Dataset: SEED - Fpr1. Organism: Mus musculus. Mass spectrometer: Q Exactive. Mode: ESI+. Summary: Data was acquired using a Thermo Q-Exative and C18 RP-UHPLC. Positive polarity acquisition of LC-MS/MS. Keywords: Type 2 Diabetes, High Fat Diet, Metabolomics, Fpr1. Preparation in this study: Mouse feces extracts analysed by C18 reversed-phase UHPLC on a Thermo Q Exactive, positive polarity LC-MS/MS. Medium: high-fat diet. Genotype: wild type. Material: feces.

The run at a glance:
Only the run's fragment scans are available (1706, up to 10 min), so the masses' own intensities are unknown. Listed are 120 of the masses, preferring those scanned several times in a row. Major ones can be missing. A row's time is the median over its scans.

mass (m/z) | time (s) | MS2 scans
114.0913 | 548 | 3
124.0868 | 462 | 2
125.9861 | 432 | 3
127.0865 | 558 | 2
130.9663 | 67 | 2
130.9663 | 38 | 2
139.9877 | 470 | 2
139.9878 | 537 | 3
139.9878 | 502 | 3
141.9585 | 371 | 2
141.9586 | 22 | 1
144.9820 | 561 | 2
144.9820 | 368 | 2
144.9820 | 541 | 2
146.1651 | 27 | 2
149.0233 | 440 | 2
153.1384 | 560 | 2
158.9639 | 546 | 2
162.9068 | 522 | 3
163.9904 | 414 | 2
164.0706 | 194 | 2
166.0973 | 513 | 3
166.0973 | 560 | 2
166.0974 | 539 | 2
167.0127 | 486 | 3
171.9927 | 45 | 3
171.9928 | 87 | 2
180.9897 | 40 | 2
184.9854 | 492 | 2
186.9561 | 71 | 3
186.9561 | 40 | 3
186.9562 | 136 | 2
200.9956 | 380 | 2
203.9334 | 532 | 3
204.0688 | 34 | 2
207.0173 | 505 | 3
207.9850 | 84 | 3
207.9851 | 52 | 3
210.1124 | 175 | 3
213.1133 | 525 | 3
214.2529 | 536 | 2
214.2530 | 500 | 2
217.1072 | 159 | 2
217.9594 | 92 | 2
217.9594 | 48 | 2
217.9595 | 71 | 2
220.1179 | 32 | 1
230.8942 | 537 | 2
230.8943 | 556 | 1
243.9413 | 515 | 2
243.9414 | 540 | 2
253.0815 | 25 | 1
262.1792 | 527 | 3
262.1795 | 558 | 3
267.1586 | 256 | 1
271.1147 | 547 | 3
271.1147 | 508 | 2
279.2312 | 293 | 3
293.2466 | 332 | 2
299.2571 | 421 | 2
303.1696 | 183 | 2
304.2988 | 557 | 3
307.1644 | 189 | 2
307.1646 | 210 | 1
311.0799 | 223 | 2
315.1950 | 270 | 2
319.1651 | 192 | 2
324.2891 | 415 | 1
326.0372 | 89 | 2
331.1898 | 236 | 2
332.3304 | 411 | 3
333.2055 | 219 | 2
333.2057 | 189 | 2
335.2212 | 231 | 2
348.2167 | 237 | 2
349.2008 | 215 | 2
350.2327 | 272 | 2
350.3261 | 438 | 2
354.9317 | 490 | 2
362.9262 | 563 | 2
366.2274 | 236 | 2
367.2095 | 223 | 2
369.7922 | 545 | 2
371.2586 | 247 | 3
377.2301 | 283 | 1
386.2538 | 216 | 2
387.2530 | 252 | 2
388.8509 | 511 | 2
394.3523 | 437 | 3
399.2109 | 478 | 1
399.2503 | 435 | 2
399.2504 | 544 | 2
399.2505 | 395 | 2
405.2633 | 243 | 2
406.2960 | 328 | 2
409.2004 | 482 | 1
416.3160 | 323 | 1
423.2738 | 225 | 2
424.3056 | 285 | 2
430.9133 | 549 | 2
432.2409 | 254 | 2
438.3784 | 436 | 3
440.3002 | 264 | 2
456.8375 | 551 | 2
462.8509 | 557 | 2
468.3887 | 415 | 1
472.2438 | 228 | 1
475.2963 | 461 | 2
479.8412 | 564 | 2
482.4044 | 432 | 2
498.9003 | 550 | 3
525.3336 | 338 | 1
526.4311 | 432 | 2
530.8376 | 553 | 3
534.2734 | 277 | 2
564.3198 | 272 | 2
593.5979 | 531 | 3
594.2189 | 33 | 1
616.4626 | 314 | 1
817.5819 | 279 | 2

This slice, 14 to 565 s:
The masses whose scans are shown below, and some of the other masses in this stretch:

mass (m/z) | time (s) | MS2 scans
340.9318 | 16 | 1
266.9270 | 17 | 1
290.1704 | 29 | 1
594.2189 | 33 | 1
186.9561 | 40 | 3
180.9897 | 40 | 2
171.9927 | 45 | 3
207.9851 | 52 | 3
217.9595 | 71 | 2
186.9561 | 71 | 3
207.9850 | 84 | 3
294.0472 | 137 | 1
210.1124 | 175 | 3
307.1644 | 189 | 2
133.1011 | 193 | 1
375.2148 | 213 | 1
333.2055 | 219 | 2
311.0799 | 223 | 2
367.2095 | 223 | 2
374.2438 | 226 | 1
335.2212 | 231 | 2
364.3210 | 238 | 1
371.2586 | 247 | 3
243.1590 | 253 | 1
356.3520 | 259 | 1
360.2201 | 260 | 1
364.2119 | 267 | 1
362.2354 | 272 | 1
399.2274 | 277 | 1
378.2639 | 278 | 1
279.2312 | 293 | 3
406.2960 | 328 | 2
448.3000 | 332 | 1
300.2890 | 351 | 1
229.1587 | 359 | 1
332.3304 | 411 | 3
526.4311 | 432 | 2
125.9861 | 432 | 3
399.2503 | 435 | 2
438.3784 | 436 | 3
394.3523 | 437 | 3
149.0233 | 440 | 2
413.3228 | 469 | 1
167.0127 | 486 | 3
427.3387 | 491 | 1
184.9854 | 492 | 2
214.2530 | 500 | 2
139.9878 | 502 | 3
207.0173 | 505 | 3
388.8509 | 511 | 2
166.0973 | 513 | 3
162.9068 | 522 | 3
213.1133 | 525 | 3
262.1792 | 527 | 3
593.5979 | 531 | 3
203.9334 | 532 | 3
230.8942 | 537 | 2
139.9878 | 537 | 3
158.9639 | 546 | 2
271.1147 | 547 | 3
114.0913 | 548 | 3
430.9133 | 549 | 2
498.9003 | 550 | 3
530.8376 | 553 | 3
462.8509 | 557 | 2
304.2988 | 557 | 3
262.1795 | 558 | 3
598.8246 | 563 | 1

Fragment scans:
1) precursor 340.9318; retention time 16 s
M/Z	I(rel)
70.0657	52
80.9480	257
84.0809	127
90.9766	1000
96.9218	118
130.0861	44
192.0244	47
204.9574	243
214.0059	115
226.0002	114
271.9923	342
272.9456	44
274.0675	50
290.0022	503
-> By mass alone: 84.0809 C5H10N+, 70.0657 C4H8N+.

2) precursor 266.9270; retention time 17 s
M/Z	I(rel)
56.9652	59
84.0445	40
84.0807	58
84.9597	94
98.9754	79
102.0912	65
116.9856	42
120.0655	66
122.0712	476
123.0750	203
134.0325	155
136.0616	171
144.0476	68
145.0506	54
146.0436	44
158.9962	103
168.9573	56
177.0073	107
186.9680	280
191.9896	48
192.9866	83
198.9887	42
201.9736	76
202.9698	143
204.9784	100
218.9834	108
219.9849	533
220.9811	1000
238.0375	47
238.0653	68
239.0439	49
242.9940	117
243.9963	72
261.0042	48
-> Unassigned.

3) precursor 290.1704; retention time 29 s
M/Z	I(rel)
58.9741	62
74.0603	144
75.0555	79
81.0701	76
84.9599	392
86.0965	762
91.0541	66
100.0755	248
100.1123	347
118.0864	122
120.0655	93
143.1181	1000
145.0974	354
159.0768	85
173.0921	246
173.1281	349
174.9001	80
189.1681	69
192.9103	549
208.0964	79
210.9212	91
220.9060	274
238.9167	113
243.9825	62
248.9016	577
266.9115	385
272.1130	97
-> Tentative composition C12H24N3O5+.
Candidates for C12H23N3O5 [M+H]+, with the chance of each:
Thr-Ala-Val, CC(NC(=O)C(N)C(C)O)C(=O)NC(C(=O)O)C(C)C (0.05)
Gly-Ile-Thr, CCC(C)C(NC(=O)CN)C(=O)NC(C(=O)O)C(C)O (0.04)
Leu-Ser-Ala, CC(C)CC(N)C(=O)NC(CO)C(=O)NC(C)C(=O)O (0.03)
Gly-Leu-Thr, CC(C)CC(NC(=O)CN)C(=O)NC(C(=O)O)C(C)O (0.03)
Leu-Gly-Thr, CC(C)CC(N)C(=O)NCC(=O)NC(C(=O)O)C(C)O (0.03)
other (0.82)
Fragment ions:
208.0964 C11H14NO3+
173.1281 C8H17N2O2+
173.0921 C7H13N2O3+
159.0768 C6H11N2O3+
145.0974 C6H13N2O2+
143.1181 C7H15N2O+
120.0655 C4H10NO3+
118.0864 C5H12NO2+
100.1123 C6H14N+
100.0755 C5H10NO+
91.0541 C7H7+
86.0965 C5H12N+
81.0701 C6H9+
75.0555 C2H7N2O+
74.0603 C3H8NO+

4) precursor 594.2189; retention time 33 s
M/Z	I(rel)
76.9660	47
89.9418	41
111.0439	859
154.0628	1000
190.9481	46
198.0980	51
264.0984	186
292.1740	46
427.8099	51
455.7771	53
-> By mass alone: 111.0439 C6H7O2+. Tentative formulas, best first: C25H38N3NaO10P+, score 0.09.

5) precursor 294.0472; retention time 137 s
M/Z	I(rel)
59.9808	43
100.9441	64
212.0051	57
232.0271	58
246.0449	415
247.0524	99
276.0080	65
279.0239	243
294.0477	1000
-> Precursor loses CH4S to 246.0449.

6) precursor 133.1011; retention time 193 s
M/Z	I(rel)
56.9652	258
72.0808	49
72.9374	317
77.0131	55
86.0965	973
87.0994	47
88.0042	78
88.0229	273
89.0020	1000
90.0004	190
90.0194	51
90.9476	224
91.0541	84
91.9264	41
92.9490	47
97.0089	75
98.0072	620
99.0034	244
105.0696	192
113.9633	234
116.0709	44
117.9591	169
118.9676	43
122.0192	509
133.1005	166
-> Precursor loses C2H4 to 105.0696. By mass alone: 105.0696 C8H9+, 91.0541 C7H7+.

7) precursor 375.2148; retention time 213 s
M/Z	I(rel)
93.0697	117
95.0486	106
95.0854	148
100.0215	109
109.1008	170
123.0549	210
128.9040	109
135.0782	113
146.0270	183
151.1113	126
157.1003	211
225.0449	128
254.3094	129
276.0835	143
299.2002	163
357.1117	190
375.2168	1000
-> Tentative composition C20H32NaO5+. Another ion of the same compound would help confirm this.

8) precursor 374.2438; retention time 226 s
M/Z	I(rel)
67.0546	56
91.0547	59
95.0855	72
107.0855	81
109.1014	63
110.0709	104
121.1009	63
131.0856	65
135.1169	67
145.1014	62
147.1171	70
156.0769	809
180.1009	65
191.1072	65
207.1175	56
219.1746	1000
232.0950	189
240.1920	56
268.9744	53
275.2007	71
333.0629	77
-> Likely formula C21H31N3O3 ([M+H]+, ion C21H32N3O3+). Class: Carboxylic acids and derivatives. A better scan would help confirm this.
Candidates for C21H31N3O3 [M+H]+, with the chance of each:
CC(C)(C)c1cc(CNC(Cc2cnc[nH]2)C(=O)O)cc(C(C)(C)C)c1O (in silico) (0.18)
other (0.82)
Fragment ions:
275.2007 C18H27O2+ (loss of C3H5N3O)
219.1746 C15H23O+
191.1072 C12H15O2+
156.0769 C6H10N3O2+
147.1171 C11H15+
145.1014 C11H13+
135.1169 C10H15+
131.0856 C10H11+
121.1009 C9H13+
110.0709 C5H8N3+
109.1014 C8H13+
107.0855 C8H11+
95.0855 C7H11+
91.0547 C7H7+
67.0546 C5H7+

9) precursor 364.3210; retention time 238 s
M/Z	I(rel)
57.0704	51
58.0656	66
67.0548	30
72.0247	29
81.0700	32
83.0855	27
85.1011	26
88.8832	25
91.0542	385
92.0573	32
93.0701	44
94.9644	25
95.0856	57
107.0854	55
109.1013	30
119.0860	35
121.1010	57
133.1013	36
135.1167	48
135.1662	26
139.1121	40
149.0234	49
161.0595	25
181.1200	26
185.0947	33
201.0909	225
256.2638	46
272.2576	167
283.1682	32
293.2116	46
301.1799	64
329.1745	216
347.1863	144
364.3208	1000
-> Likely formula C23H42NO2 ([M]+, ion C23H42NO2+).
Candidates for C23H42NO2 [M]+, with the chance of each:
benzoxonium chloride, CCCCCCCCCCCC[N+](CCO)(CCO)Cc1ccccc1 (0.20)
C[N+](C)(CCCCCCCCCCCCC(O)CO)Cc1ccccc1 (in silico) (0.11)
other (0.69)
Fragment ions:
364.3208 C23H42NO2+ precursor
272.2576 C16H34NO2+ (loss of C7H8)
256.2638 C16H34NO+
139.1121 C9H15O+
135.1167 C10H15+
133.1013 C10H13+
121.1010 C9H13+
119.0860 C9H11+
109.1013 C8H13+
107.0854 C8H11+
95.0856 C7H11+
93.0701 C7H9+
91.0542 C7H7+
85.1011 C6H13+
83.0855 C6H11+
81.0700 C6H9+
67.0548 C5H7+
58.0656 C3H8N+
57.0704 C4H9+

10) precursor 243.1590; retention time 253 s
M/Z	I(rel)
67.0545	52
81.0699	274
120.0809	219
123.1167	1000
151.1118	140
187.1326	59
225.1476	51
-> C13H23O4+ fits the precursor's mass; [M+H]+ of C13H22O4. Structure not assigned.
Fragment ions:
225.1476 C13H21O3+ (loss of H2O)
187.1326 C10H19O3+ (loss of C3H4O)
151.1118 C10H15O+ (loss of C3H8O3)
123.1167 C9H15+
81.0699 C6H9+
67.0545 C5H7+

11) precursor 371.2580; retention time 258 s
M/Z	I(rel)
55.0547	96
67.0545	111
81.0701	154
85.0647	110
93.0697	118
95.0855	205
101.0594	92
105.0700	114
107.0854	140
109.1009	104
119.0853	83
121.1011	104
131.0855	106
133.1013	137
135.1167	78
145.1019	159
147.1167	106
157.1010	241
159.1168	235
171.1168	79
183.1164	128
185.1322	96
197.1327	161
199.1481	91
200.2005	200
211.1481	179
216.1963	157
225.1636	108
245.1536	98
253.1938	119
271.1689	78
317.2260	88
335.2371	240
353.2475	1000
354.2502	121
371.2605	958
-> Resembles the [M+H-2H2O]+ spectrum of Muricholic acid (CC(CCC(=O)O)C1CCC2C3C(O)C(O)C4CC(O)CCC4(C)C3CCC12C, m/z 373.2737); the precursor differs by -H2. Ion formula C24H35O3+. The formula is firmer than the structure.
Fragment ions:
371.2605 C24H35O3+ precursor
353.2475 C24H33O2+ (loss of H2O)
335.2371 C24H31O+ (loss of 2 H2O)
317.2260 C24H29+ (loss of 3 H2O)
253.1938 C19H25+
245.1536 C16H21O2+
225.1636 C17H21+
211.1481 C16H19+
199.1481 C15H19+
197.1327 C15H17+
185.1322 C14H17+
183.1164 C14H15+
171.1168 C13H15+
159.1168 C12H15+
157.1010 C12H13+
147.1167 C11H15+
145.1019 C11H13+
135.1167 C10H15+
133.1013 C10H13+
131.0855 C10H11+
121.1011 C9H13+
119.0853 C9H11+
109.1009 C8H13+
107.0854 C8H11+
105.0700 C8H9+
101.0594 C5H9O2+
95.0855 C7H11+
93.0697 C7H9+
81.0701 C6H9+
67.0545 C5H7+
55.0547 C4H7+

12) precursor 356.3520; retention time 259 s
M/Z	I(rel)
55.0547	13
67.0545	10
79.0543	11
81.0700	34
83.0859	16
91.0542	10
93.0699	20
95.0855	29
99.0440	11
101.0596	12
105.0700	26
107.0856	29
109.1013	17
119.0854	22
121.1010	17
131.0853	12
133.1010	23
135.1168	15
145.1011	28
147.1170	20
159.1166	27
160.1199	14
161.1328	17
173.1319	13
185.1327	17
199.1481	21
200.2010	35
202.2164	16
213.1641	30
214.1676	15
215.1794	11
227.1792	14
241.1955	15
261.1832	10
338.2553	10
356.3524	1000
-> Tentative composition C22H46NO2+. This spectrum alone may not be enough to confirm it.
Fragment ions:
356.3524 C22H46NO2+ precursor
202.2164 C12H28NO+
200.2010 C12H26NO+
161.1328 C12H17+
147.1170 C11H15+
135.1168 C10H15+
133.1010 C10H13+
121.1010 C9H13+
119.0854 C9H11+
109.1013 C8H13+
107.0856 C8H11+
105.0700 C8H9+
101.0596 C5H9O2+
99.0440 C5H7O2+
95.0855 C7H11+
93.0699 C7H9+
91.0542 C7H7+
83.0859 C6H11+
81.0700 C6H9+
79.0543 C6H7+
67.0545 C5H7+
55.0547 C4H7+

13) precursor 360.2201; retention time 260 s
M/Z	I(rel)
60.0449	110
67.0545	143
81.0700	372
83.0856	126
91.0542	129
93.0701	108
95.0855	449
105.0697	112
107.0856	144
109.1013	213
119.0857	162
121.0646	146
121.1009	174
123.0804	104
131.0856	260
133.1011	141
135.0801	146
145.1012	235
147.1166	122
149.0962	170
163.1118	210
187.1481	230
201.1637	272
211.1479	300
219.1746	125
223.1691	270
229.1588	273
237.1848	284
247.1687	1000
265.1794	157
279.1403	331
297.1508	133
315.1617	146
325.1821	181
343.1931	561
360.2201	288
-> Tentative composition C18H34NO4S+.
Fragment ions:
360.2201 C18H34NO4S+ precursor
343.1931 C18H31O4S+ (loss of NH3)
325.1821 C18H29O3S+ (loss of H2O + NH3)
315.1617 C16H27O4S+ (loss of C2H7N)
297.1508 C16H25O3S+
279.1403 C16H23O2S+
265.1794 C16H25O3+
247.1687 C16H23O2+
237.1848 C15H25O2+
229.1588 C16H21O+
223.1691 C14H23O2+
219.1746 C15H23O+
211.1479 C16H19+
201.1637 C15H21+
187.1481 C14H19+
163.1118 C11H15O+
149.0962 C10H13O+
147.1166 C11H15+
145.1012 C11H13+
135.0801 C9H11O+
133.1011 C10H13+
131.0856 C10H11+
123.0804 C8H11O+
121.1009 C9H13+
121.0646 C8H9O+
119.0857 C9H11+
109.1013 C8H13+
107.0856 C8H11+
105.0697 C8H9+
95.0855 C7H11+
93.0701 C7H9+
91.0542 C7H7+
83.0856 C6H11+
81.0700 C6H9+
67.0545 C5H7+
60.0449 C2H6NO+

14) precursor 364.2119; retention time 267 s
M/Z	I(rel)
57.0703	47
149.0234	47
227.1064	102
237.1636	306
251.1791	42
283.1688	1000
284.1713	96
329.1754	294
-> Likely formula C20H26O5 ([M+NH4]+, ion C20H30NO5+). Class: Prenol lipids.
Candidates for C20H26O5 [M+NH4]+, with the chance of each:
CC(C(=O)O)c1ccc2c(c1)C(O)CC1C(C)(C(=O)O)CCCC21C (in silico) (0.08)
CC(CO)c1ccc2c(c1)C(=O)CC1C(C)(C(=O)O)CCC(O)C21C (0.05)
other (0.87)
Fragment ions:
329.1754 C20H25O4+ (loss of H2O + NH3)
283.1688 C19H23O2+
251.1791 C19H23+
237.1636 C18H21+
149.0234 C8H5O3+
57.0703 C4H9+

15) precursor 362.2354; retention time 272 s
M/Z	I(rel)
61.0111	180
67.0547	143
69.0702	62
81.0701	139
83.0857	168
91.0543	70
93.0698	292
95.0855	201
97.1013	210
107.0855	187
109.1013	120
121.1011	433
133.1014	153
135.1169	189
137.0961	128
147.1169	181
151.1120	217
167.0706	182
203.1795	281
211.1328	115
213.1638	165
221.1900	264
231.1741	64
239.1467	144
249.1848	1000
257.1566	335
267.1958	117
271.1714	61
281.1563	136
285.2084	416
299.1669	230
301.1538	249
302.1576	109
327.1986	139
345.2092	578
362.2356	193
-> Tentative composition C18H36NO4S+.
Fragment ions:
362.2356 C18H36NO4S+ precursor
345.2092 C18H33O4S+ (loss of NH3)
327.1986 C18H31O3S+ (loss of H2O + NH3)
299.1669 C16H27O3S+
281.1563 C16H25O2S+
271.1714 C15H27O2S+ (loss of C3H9NO2)
267.1958 C16H27O3+
257.1566 C14H25O2S+
249.1848 C16H25O2+
231.1741 C16H23O+
221.1900 C15H25O+
213.1638 C16H21+
211.1328 C12H19O3+
203.1795 C15H23+
167.0706 C9H11O3+
151.1120 C10H15O+
147.1169 C11H15+
137.0961 C9H13O+
135.1169 C10H15+
133.1014 C10H13+
121.1011 C9H13+
109.1013 C8H13+
107.0855 C8H11+
97.1013 C7H13+
95.0855 C7H11+
93.0698 C7H9+
91.0543 C7H7+
83.0857 C6H11+
81.0701 C6H9+
69.0702 C5H9+
67.0547 C5H7+
61.0111 C2H5S+

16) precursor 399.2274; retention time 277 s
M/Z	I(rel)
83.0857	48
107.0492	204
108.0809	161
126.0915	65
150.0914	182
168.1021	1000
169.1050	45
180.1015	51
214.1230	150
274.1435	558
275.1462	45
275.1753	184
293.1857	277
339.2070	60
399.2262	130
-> Likely formula C23H30N2O4 ([M+H]+, ion C23H31N2O4+).
Fragment ions:
399.2262 C23H31N2O4+ precursor
339.2070 C21H27N2O2+ (loss of C2H4O2)
293.1857 C16H25N2O3+
275.1753 C16H23N2O2+
274.1435 C16H20NO3+
214.1230 C14H16NO+
180.1015 C10H14NO2+
168.1021 C9H14NO2+
150.0914 C9H12NO+
126.0915 C7H12NO+
108.0809 C7H10N+
107.0492 C7H7O+
83.0857 C6H11+

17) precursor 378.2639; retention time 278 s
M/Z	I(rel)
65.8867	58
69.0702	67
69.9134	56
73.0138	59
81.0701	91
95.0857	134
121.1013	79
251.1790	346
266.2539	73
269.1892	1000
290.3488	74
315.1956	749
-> Likely formula C22H32O4 ([M+NH4]+, ion C22H36NO4+). Class: Prenol lipids.
Fragment ions:
315.1956 C20H27O3+
269.1892 C19H25O+
251.1790 C19H23+
121.1013 C9H13+
95.0857 C7H11+
81.0701 C6H9+
69.0702 C5H9+

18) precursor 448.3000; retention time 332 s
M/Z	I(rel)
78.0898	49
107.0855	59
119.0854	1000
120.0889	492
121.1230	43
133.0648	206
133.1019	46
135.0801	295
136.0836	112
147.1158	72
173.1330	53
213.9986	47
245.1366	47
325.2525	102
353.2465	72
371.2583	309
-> By mass alone: 173.1330 C13H17+, 119.0854 C9H11+, 107.0855 C8H11+.

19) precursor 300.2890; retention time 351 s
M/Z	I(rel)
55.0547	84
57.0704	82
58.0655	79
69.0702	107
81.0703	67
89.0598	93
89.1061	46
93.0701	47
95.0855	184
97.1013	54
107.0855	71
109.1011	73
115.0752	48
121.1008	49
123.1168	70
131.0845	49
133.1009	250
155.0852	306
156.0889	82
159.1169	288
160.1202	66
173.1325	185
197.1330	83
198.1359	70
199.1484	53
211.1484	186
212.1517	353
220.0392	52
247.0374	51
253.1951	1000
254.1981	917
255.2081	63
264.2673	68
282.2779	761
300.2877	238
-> Likely formula C18H37NO2 ([M+H]+, ion C18H38NO2+). Much of the strong signal is not assigned to this ion.

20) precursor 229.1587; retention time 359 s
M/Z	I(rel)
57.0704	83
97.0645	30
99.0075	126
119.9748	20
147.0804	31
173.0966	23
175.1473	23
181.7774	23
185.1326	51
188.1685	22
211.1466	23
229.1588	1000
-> Tentative composition C16H21O+.
Fragment ions:
229.1588 C16H21O+ precursor
185.1326 C14H17+ (loss of C2H4O)
175.1473 C13H19+ (loss of C3H2O)
173.0966 C12H13O+ (loss of C4H8)
147.0804 C10H11O+ (loss of C6H10)
97.0645 C6H9O+
57.0704 C4H9+

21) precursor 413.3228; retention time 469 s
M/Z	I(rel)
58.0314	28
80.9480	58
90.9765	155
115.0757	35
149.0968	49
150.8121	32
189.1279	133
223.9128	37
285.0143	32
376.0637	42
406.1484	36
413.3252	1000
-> Composition C22H46NaO5+; not identified further. Another ion of the same compound would help confirm this.

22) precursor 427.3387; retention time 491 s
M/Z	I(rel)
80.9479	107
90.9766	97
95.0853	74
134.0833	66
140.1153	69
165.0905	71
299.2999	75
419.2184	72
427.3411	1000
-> Composition C23H48NaO5+; not identified further. Another ion of the same compound would help confirm this.

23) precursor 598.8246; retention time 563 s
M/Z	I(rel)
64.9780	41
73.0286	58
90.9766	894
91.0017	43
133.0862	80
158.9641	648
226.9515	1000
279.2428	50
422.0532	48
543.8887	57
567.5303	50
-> Reads as inorganic or metal-containing ion. A better scan would help confirm this.

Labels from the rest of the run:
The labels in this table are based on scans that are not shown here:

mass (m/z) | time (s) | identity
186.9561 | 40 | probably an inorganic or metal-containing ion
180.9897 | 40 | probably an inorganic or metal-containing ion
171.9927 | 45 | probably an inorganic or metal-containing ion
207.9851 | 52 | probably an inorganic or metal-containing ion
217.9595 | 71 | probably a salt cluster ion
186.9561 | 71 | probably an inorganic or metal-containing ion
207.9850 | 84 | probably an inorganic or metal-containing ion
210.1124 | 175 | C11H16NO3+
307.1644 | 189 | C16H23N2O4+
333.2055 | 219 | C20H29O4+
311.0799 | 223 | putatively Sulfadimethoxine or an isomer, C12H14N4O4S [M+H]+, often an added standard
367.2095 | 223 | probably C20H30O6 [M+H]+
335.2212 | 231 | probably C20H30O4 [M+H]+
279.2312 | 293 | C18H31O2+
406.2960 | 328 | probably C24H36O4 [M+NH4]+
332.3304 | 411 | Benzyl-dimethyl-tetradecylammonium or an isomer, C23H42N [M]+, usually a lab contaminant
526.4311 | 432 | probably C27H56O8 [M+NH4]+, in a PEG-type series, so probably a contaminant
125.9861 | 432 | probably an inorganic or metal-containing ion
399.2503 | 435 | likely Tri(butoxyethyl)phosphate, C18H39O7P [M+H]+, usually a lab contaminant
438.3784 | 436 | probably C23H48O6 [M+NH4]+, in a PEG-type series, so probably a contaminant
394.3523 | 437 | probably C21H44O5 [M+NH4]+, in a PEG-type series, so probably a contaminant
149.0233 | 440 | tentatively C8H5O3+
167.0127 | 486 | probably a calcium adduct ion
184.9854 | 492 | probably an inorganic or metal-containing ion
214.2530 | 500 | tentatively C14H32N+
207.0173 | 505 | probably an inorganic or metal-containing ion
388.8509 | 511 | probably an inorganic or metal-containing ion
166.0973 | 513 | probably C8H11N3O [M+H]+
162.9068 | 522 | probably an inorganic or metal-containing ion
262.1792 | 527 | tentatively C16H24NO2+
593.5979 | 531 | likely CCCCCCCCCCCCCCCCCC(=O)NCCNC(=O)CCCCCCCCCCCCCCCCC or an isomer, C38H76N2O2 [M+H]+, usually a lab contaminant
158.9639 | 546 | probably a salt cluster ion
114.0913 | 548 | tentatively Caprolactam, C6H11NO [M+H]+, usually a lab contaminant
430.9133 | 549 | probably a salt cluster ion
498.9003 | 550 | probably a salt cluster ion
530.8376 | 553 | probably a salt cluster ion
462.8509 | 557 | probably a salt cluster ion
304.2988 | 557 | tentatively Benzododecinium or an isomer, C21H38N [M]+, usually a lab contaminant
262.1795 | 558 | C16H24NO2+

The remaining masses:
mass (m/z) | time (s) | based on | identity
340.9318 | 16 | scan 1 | unlabelled
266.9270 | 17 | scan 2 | unlabelled
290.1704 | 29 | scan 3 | tentatively C12H24N3O5+
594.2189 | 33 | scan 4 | unlabelled
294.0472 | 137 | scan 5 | unlabelled
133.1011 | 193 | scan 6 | unlabelled
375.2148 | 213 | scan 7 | tentatively C20H32NaO5+
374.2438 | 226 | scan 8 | probably C21H31N3O3 [M+H]+
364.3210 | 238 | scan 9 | probably C23H42NO2 [M]+
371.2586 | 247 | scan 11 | C24H35O3+
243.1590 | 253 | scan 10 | probably C13H22O4 [M+H]+
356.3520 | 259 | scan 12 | tentatively C22H46NO2+
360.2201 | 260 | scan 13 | tentatively C18H34NO4S+
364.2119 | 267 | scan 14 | probably C20H26O5 [M+NH4]+
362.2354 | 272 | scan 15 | tentatively C18H36NO4S+
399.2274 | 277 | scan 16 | probably C23H30N2O4 [M+H]+
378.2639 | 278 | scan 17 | probably C22H32O4 [M+NH4]+
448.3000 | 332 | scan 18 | unlabelled
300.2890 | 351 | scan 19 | probably C18H37NO2 [M+H]+ (the spectrum may be mixed)
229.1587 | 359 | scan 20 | tentatively C16H21O+
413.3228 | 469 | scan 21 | probably C22H46NaO5+
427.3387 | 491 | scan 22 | probably C23H48NaO5+
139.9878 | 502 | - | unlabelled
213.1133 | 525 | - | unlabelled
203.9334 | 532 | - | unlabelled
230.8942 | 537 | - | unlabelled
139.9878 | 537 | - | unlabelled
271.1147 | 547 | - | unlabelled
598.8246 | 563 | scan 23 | probably an inorganic or metal-containing ion